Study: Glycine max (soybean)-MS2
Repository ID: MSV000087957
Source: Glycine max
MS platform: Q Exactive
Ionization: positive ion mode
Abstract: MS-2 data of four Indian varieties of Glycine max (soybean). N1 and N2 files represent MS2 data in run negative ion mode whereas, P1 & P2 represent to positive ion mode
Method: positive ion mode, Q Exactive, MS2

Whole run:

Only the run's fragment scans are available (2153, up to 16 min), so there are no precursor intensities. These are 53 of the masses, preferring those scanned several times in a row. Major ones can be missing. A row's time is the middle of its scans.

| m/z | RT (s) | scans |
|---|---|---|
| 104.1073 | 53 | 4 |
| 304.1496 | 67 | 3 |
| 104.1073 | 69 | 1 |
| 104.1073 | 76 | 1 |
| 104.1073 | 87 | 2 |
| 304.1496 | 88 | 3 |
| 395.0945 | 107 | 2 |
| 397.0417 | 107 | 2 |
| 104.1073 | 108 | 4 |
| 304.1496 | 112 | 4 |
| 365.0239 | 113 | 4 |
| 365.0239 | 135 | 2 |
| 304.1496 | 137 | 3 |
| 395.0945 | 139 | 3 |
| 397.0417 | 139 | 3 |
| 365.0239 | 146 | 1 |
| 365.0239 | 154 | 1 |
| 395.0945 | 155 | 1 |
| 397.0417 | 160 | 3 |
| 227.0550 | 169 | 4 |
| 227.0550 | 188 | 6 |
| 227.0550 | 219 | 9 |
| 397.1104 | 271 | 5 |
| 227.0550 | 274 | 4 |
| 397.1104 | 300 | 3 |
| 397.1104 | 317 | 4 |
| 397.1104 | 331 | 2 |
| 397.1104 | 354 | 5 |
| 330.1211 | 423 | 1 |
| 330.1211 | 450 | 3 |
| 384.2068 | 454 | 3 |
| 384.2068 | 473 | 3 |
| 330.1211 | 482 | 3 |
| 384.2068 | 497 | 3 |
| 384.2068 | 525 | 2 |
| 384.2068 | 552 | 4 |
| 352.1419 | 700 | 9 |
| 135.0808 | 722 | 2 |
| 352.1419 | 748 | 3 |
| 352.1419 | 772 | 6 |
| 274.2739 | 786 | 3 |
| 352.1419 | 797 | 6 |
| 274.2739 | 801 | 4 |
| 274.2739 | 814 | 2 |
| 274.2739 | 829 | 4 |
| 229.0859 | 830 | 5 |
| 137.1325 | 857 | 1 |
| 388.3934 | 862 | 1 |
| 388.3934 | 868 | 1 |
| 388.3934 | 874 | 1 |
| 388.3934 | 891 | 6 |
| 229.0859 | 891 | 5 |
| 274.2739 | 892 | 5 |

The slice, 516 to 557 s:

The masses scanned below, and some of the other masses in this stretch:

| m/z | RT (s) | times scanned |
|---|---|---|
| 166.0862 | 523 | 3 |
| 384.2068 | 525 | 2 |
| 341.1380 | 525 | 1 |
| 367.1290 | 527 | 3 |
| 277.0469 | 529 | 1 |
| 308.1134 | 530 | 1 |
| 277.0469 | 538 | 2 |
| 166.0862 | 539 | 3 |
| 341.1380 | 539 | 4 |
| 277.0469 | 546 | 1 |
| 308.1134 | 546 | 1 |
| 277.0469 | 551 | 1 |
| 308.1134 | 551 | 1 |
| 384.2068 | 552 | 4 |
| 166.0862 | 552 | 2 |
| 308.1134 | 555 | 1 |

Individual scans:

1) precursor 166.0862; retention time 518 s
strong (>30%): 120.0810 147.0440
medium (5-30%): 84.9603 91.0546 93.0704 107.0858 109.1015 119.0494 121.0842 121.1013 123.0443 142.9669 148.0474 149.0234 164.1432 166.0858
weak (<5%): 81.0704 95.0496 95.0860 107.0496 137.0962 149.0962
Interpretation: Ion C9H12NO2+, likely [M+H]+ of C9H11NO2; structure open. Some main peaks are unassigned, so the spectrum may be mixed.

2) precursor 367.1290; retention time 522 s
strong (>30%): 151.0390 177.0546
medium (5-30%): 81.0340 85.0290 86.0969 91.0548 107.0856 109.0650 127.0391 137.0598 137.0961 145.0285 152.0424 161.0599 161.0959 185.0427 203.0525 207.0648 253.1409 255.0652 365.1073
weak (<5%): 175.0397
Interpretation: Tentative composition C20H19N2O5+.
Peak formulas, by exact mass: 81.0340 C5H5O+; 85.0290 C4H5O2+; 91.0548 C7H7+; 107.0856 C8H11+; 109.0650 C7H9O+; 127.0391 C6H7O3+; 137.0598 C8H9O2+; 137.0961 C9H13O+; 145.0285 C9H5O2+; 151.0390 C8H7O3+; 161.0599 C10H9O2+; 161.0959 C11H13O+; 177.0546 C10H9O3+; 207.0648 C11H11O4+; 255.0652 C15H11O4+

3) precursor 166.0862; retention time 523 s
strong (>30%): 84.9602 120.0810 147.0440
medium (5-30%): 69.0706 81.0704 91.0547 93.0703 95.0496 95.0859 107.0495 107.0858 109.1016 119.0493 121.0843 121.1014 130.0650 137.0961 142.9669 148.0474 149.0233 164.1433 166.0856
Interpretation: Ion C9H12NO2+, likely [M+H]+ of C9H11NO2; structure open. Some main peaks are unassigned, so the spectrum may be mixed.

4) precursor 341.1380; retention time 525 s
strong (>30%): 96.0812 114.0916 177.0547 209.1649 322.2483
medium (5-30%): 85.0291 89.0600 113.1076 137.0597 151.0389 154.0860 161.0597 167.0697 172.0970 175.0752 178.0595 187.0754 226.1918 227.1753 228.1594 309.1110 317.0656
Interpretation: Composition C20H21O5+; not identified further. A better scan would help confirm this. Some main peaks are unassigned, so the spectrum may be mixed.

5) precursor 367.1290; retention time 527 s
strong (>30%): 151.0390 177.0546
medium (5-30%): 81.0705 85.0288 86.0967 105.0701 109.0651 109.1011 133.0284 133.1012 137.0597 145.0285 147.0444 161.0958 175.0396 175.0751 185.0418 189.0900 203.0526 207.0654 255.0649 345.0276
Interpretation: Tentative composition C20H19N2O5+.
Peak formulas, by exact mass: 81.0705 C6H9+; 85.0288 C4H5O2+; 105.0701 C8H9+; 109.0651 C7H9O+; 109.1011 C8H13+; 133.0284 C8H5O2+; 133.1012 C10H13+; 137.0597 C8H9O2+; 145.0285 C9H5O2+; 147.0444 C9H7O2+; 151.0390 C8H7O3+; 161.0958 C11H13O+; 175.0396 C10H7O3+; 175.0751 C11H11O2+; 177.0546 C10H9O3+; 207.0654 C11H11O4+; 255.0649 C15H11O4+

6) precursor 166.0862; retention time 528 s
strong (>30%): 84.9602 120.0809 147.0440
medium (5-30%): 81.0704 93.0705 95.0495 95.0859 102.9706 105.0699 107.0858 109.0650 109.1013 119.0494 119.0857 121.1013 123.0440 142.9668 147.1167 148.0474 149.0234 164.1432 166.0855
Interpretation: Ion C9H12NO2+, likely [M+H]+ of C9H11NO2; structure open. Some main peaks are unassigned, so the spectrum may be mixed.

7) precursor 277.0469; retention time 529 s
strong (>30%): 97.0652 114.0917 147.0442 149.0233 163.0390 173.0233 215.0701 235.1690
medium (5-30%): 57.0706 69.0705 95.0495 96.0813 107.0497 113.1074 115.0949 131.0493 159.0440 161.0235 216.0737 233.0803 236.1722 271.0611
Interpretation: Tentative composition C12H14KO5+.
Peak formulas, by exact mass: 57.0706 C4H9+; 69.0705 C5H9+; 95.0495 C6H7O+; 97.0652 C6H9O+; 107.0497 C7H7O+; 131.0493 C9H7O+; 147.0442 C9H7O2+; 149.0233 C8H5O3+; 159.0440 C10H7O2+; 161.0235 C9H5O3+; 163.0390 C9H7O3+

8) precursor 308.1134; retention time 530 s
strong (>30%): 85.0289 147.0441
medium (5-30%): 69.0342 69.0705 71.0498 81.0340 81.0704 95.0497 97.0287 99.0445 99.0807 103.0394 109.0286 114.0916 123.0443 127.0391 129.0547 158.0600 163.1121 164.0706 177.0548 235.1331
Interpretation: Tentative composition C15H18NO6+.
Peak formulas, by exact mass: 69.0342 C4H5O+; 69.0705 C5H9+; 71.0498 C4H7O+; 81.0340 C5H5O+; 81.0704 C6H9+; 85.0289 C4H5O2+; 95.0497 C6H7O+; 97.0287 C5H5O2+; 99.0445 C5H7O2+; 99.0807 C6H11O+; 103.0394 C4H7O3+; 109.0286 C6H5O2+; 114.0916 C6H12NO+; 123.0443 C7H7O2+; 127.0391 C6H7O3+; 129.0547 C6H9O3+; 147.0441 C9H7O2+; 158.0600 C10H8NO+; 163.1121 C11H15O+; 164.0706 C9H10NO2+; 177.0548 C10H9O3+

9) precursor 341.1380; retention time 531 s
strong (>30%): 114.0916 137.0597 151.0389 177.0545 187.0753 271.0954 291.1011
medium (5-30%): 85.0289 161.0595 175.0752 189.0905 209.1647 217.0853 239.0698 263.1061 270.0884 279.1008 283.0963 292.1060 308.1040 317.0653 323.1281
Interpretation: Composition C20H21O5+; not identified further.
Peak formulas, by exact mass: 85.0289 C4H5O2+; 137.0597 C8H9O2+; 151.0389 C8H7O3+; 161.0595 C10H9O2+; 175.0752 C11H11O2+; 177.0545 C10H9O3+; 187.0753 C12H11O2+; 189.0905 C12H13O2+; 217.0853 C13H13O3+; 239.0698 C15H11O3+; 263.1061 C18H15O2+ (loss of C2H6O3); 270.0884 C16H14O4+•; 279.1008 C18H15O3+ (loss of C2H6O2); 283.0963 C17H15O4+ (loss of C3H6O); 291.1011 C19H15O3+; 308.1040 C19H16O4+•; 323.1281 C20H19O4+ (loss of H2O)

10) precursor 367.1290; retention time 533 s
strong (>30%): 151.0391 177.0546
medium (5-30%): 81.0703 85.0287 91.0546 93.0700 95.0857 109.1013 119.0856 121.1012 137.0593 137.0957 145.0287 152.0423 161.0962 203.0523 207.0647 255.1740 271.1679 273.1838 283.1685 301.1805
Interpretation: Tentative composition C20H19N2O5+.
Peak formulas, by exact mass: 81.0703 C6H9+; 85.0287 C4H5O2+; 91.0546 C7H7+; 93.0700 C7H9+; 95.0857 C7H11+; 109.1013 C8H13+; 119.0856 C9H11+; 121.1012 C9H13+; 137.0593 C8H9O2+; 137.0957 C9H13O+; 145.0287 C9H5O2+; 151.0391 C8H7O3+; 161.0962 C11H13O+; 177.0546 C10H9O3+; 207.0647 C11H11O4+

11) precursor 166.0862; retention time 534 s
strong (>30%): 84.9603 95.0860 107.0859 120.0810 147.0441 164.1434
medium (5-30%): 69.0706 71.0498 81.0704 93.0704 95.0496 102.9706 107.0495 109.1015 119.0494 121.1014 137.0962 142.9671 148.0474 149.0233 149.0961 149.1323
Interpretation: Ion C9H12NO2+, likely [M+H]+ of C9H11NO2; structure open. Some main peaks are unassigned, so the spectrum may be mixed.

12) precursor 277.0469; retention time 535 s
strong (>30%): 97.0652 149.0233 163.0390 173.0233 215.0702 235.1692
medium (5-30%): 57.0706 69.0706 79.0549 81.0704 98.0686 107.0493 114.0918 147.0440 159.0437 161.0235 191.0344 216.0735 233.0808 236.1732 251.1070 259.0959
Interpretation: Tentative composition C12H14KO5+.
Peak formulas, by exact mass: 57.0706 C4H9+; 69.0706 C5H9+; 79.0549 C6H7+; 81.0704 C6H9+; 97.0652 C6H9O+; 107.0493 C7H7O+; 147.0440 C9H7O2+; 149.0233 C8H5O3+; 159.0437 C10H7O2+; 161.0235 C9H5O3+; 163.0390 C9H7O3+; 191.0344 C10H7O4+

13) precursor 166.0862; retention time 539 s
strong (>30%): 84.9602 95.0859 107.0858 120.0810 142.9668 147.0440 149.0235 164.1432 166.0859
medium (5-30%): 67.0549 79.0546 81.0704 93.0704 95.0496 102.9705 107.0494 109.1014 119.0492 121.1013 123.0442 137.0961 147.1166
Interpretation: Composition C9H12NO2+; not identified further.

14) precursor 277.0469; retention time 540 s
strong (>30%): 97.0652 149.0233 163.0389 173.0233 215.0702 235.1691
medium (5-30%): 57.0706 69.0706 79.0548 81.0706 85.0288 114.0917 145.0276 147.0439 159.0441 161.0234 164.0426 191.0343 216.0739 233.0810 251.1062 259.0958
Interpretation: Tentative composition C12H14KO5+.
Peak formulas, by exact mass: 57.0706 C4H9+; 69.0706 C5H9+; 79.0548 C6H7+; 81.0706 C6H9+; 85.0288 C4H5O2+; 97.0652 C6H9O+; 145.0276 C9H5O2+; 147.0439 C9H7O2+; 149.0233 C8H5O3+; 159.0441 C10H7O2+; 161.0234 C9H5O3+; 163.0389 C9H7O3+; 191.0343 C10H7O4+

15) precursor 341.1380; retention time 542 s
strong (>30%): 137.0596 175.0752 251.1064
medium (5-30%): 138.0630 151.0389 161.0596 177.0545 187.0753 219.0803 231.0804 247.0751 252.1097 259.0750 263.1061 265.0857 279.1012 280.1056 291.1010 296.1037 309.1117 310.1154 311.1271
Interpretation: Composition C20H21O5+; not identified further.
Ranked candidates for C20H22O6 [M+H-H2O]+: Dehydrodiconiferyl alcohol, COc1cc(C2Oc3c(OC)cc(C=CCO)cc3C2CO)ccc1O, p=8%; COc1cc(C2Oc3cc(C=CCO)cc(OC)c3C2CO)ccc1O, p=4%; other, p=88%
Peak formulas, by exact mass: 137.0596 C8H9O2+; 151.0389 C8H7O3+; 161.0596 C10H9O2+; 175.0752 C11H11O2+; 177.0545 C10H9O3+; 187.0753 C12H11O2+; 219.0803 C16H11O+; 231.0804 C17H11O+; 247.0751 C17H11O2+; 251.1064 C17H15O2+ (loss of C3H6O3); 259.0750 C18H11O2+; 263.1061 C18H15O2+ (loss of C2H6O3); 265.0857 C17H13O3+ (loss of C3H8O2); 279.1012 C18H15O3+ (loss of C2H6O2); 291.1010 C19H15O3+; 309.1117 C19H17O4+ (loss of CH4O); 311.1271 C19H19O4+ (loss of CH2O)

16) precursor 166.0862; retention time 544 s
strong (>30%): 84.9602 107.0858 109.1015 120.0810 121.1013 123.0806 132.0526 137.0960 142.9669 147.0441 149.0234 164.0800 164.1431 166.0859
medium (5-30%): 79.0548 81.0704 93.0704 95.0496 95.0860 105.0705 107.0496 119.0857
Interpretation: Composition C9H12NO2+; not identified further.

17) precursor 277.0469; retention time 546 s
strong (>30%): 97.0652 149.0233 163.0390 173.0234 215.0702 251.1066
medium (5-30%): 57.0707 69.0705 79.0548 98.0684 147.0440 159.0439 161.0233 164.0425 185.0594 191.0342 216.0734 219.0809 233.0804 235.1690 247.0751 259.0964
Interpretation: Tentative composition C12H14KO5+.
Peak formulas, by exact mass: 57.0707 C4H9+; 69.0705 C5H9+; 79.0548 C6H7+; 97.0652 C6H9O+; 147.0440 C9H7O2+; 149.0233 C8H5O3+; 159.0439 C10H7O2+; 161.0233 C9H5O3+; 163.0390 C9H7O3+; 185.0594 C12H9O2+; 191.0342 C10H7O4+

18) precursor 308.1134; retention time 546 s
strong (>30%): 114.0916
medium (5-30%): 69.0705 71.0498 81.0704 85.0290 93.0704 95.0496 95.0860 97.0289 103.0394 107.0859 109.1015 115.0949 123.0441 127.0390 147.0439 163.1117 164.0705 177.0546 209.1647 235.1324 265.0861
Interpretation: Tentative composition C15H18NO6+.
Peak formulas, by exact mass: 69.0705 C5H9+; 71.0498 C4H7O+; 81.0704 C6H9+; 85.0290 C4H5O2+; 93.0704 C7H9+; 95.0496 C6H7O+; 95.0860 C7H11+; 97.0289 C5H5O2+; 103.0394 C4H7O3+; 107.0859 C8H11+; 109.1015 C8H13+; 114.0916 C6H12NO+; 123.0441 C7H7O2+; 127.0390 C6H7O3+; 147.0439 C9H7O2+; 163.1117 C11H15O+; 164.0705 C9H10NO2+; 177.0546 C10H9O3+

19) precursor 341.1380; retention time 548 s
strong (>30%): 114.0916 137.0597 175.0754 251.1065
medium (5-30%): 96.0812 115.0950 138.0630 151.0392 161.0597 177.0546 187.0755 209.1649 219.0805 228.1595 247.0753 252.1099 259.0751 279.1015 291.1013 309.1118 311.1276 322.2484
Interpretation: Tentative composition C20H21O5+. A better scan would help confirm this.
Ranked candidates for C20H22O6 [M+H-H2O]+: pinoresinol, COc1cc(C2OCC3C(c4ccc(O)c(OC)c4)OCC23)ccc1O, p=11%; COc1ccc(C2OCC3C(c4ccc(OC)c(O)c4)OCC23)cc1O, p=4%; other, p=85%
Peak formulas, by exact mass: 137.0597 C8H9O2+; 151.0392 C8H7O3+; 161.0597 C10H9O2+; 175.0754 C11H11O2+; 177.0546 C10H9O3+; 187.0755 C12H11O2+; 219.0805 C16H11O+; 247.0753 C17H11O2+; 251.1065 C17H15O2+ (loss of C3H6O3); 259.0751 C18H11O2+; 279.1015 C18H15O3+ (loss of C2H6O2); 291.1013 C19H15O3+; 309.1118 C19H17O4+ (loss of CH4O); 311.1276 C19H19O4+ (loss of CH2O)

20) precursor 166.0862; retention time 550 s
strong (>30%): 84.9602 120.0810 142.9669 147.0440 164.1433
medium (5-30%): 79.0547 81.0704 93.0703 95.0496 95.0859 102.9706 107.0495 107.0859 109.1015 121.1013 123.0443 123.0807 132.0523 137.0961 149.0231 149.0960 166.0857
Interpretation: Tentative composition C9H12NO2+. Some main peaks are unassigned, so the spectrum may be mixed.

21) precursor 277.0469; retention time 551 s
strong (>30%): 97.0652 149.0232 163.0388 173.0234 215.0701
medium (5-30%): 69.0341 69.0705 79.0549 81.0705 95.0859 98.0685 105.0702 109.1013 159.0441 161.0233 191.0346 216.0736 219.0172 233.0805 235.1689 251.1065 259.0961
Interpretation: Tentative composition C12H14KO5+.
Peak formulas, by exact mass: 69.0341 C4H5O+; 69.0705 C5H9+; 79.0549 C6H7+; 81.0705 C6H9+; 95.0859 C7H11+; 97.0652 C6H9O+; 105.0702 C8H9+; 109.1013 C8H13+; 149.0232 C8H5O3+; 159.0441 C10H7O2+; 161.0233 C9H5O3+; 163.0388 C9H7O3+; 191.0346 C10H7O4+

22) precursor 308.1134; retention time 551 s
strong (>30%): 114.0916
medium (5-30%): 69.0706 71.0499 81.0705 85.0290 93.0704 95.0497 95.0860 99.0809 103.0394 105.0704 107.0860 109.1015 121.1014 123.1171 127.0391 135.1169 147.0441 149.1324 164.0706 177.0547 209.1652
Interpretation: Tentative composition C15H18NO6+.
Peak formulas, by exact mass: 69.0706 C5H9+; 71.0499 C4H7O+; 81.0705 C6H9+; 85.0290 C4H5O2+; 93.0704 C7H9+; 95.0497 C6H7O+; 95.0860 C7H11+; 99.0809 C6H11O+; 103.0394 C4H7O3+; 105.0704 C8H9+; 107.0860 C8H11+; 109.1015 C8H13+; 114.0916 C6H12NO+; 121.1014 C9H13+; 123.1171 C9H15+; 127.0391 C6H7O3+; 135.1169 C10H15+; 147.0441 C9H7O2+; 164.0706 C9H10NO2+; 177.0547 C10H9O3+

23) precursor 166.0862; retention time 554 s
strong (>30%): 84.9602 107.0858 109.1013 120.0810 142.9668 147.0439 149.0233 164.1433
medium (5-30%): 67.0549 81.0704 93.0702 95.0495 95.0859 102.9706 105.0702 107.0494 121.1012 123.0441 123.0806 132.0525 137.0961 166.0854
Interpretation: Tentative composition C9H12NO2+.

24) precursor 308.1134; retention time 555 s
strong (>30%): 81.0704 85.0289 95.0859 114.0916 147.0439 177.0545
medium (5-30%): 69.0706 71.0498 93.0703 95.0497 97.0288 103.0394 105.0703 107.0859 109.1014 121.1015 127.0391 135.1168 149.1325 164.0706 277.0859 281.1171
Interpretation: Tentative composition C15H18NO6+. A better scan would help confirm this.
Peak formulas, by exact mass: 69.0706 C5H9+; 71.0498 C4H7O+; 81.0704 C6H9+; 85.0289 C4H5O2+; 93.0703 C7H9+; 95.0497 C6H7O+; 95.0859 C7H11+; 97.0288 C5H5O2+; 103.0394 C4H7O3+; 105.0703 C8H9+; 107.0859 C8H11+; 109.1014 C8H13+; 114.0916 C6H12NO+; 121.1015 C9H13+; 127.0391 C6H7O3+; 135.1168 C10H15+; 147.0439 C9H7O2+; 164.0706 C9H10NO2+; 177.0545 C10H9O3+

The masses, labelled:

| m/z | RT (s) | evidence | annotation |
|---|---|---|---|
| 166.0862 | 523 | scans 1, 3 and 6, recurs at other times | probably C9H11NO2 [M+H]+ (the spectrum may be mixed) (perhaps background, or a peak's tail) |
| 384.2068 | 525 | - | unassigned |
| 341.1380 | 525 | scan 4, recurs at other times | probably C20H21O5+ (the spectrum may be mixed) (perhaps background, or a peak's tail) |
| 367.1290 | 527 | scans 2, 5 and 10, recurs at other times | tentatively C20H19N2O5+ (perhaps background, or a peak's tail) |
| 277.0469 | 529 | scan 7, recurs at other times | tentatively C12H14KO5+ (perhaps background, or a peak's tail) |
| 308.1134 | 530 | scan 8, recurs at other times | tentatively C15H18NO6+ (perhaps background, or a peak's tail) |
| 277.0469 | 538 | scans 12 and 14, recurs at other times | tentatively C12H14KO5+ (perhaps background, or a peak's tail) |
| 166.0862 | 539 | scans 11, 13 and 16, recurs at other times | probably C9H11NO2 [M+H]+ (the spectrum may be mixed) (perhaps background, or a peak's tail) |
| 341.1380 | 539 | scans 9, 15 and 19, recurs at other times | C20H21O5+ (perhaps background, or a peak's tail) |
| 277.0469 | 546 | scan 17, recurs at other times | tentatively C12H14KO5+ (perhaps background, or a peak's tail) |
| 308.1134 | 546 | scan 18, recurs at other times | tentatively C15H18NO6+ (perhaps background, or a peak's tail) |
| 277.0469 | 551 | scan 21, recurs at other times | tentatively C12H14KO5+ (perhaps background, or a peak's tail) |
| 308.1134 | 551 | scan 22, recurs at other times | tentatively C15H18NO6+ (perhaps background, or a peak's tail) |
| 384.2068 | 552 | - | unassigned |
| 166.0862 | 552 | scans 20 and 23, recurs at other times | tentatively C9H12NO2+ (the spectrum may be mixed) (perhaps background, or a peak's tail) |
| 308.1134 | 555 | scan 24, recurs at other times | tentatively C15H18NO6+ (perhaps background, or a peak's tail) |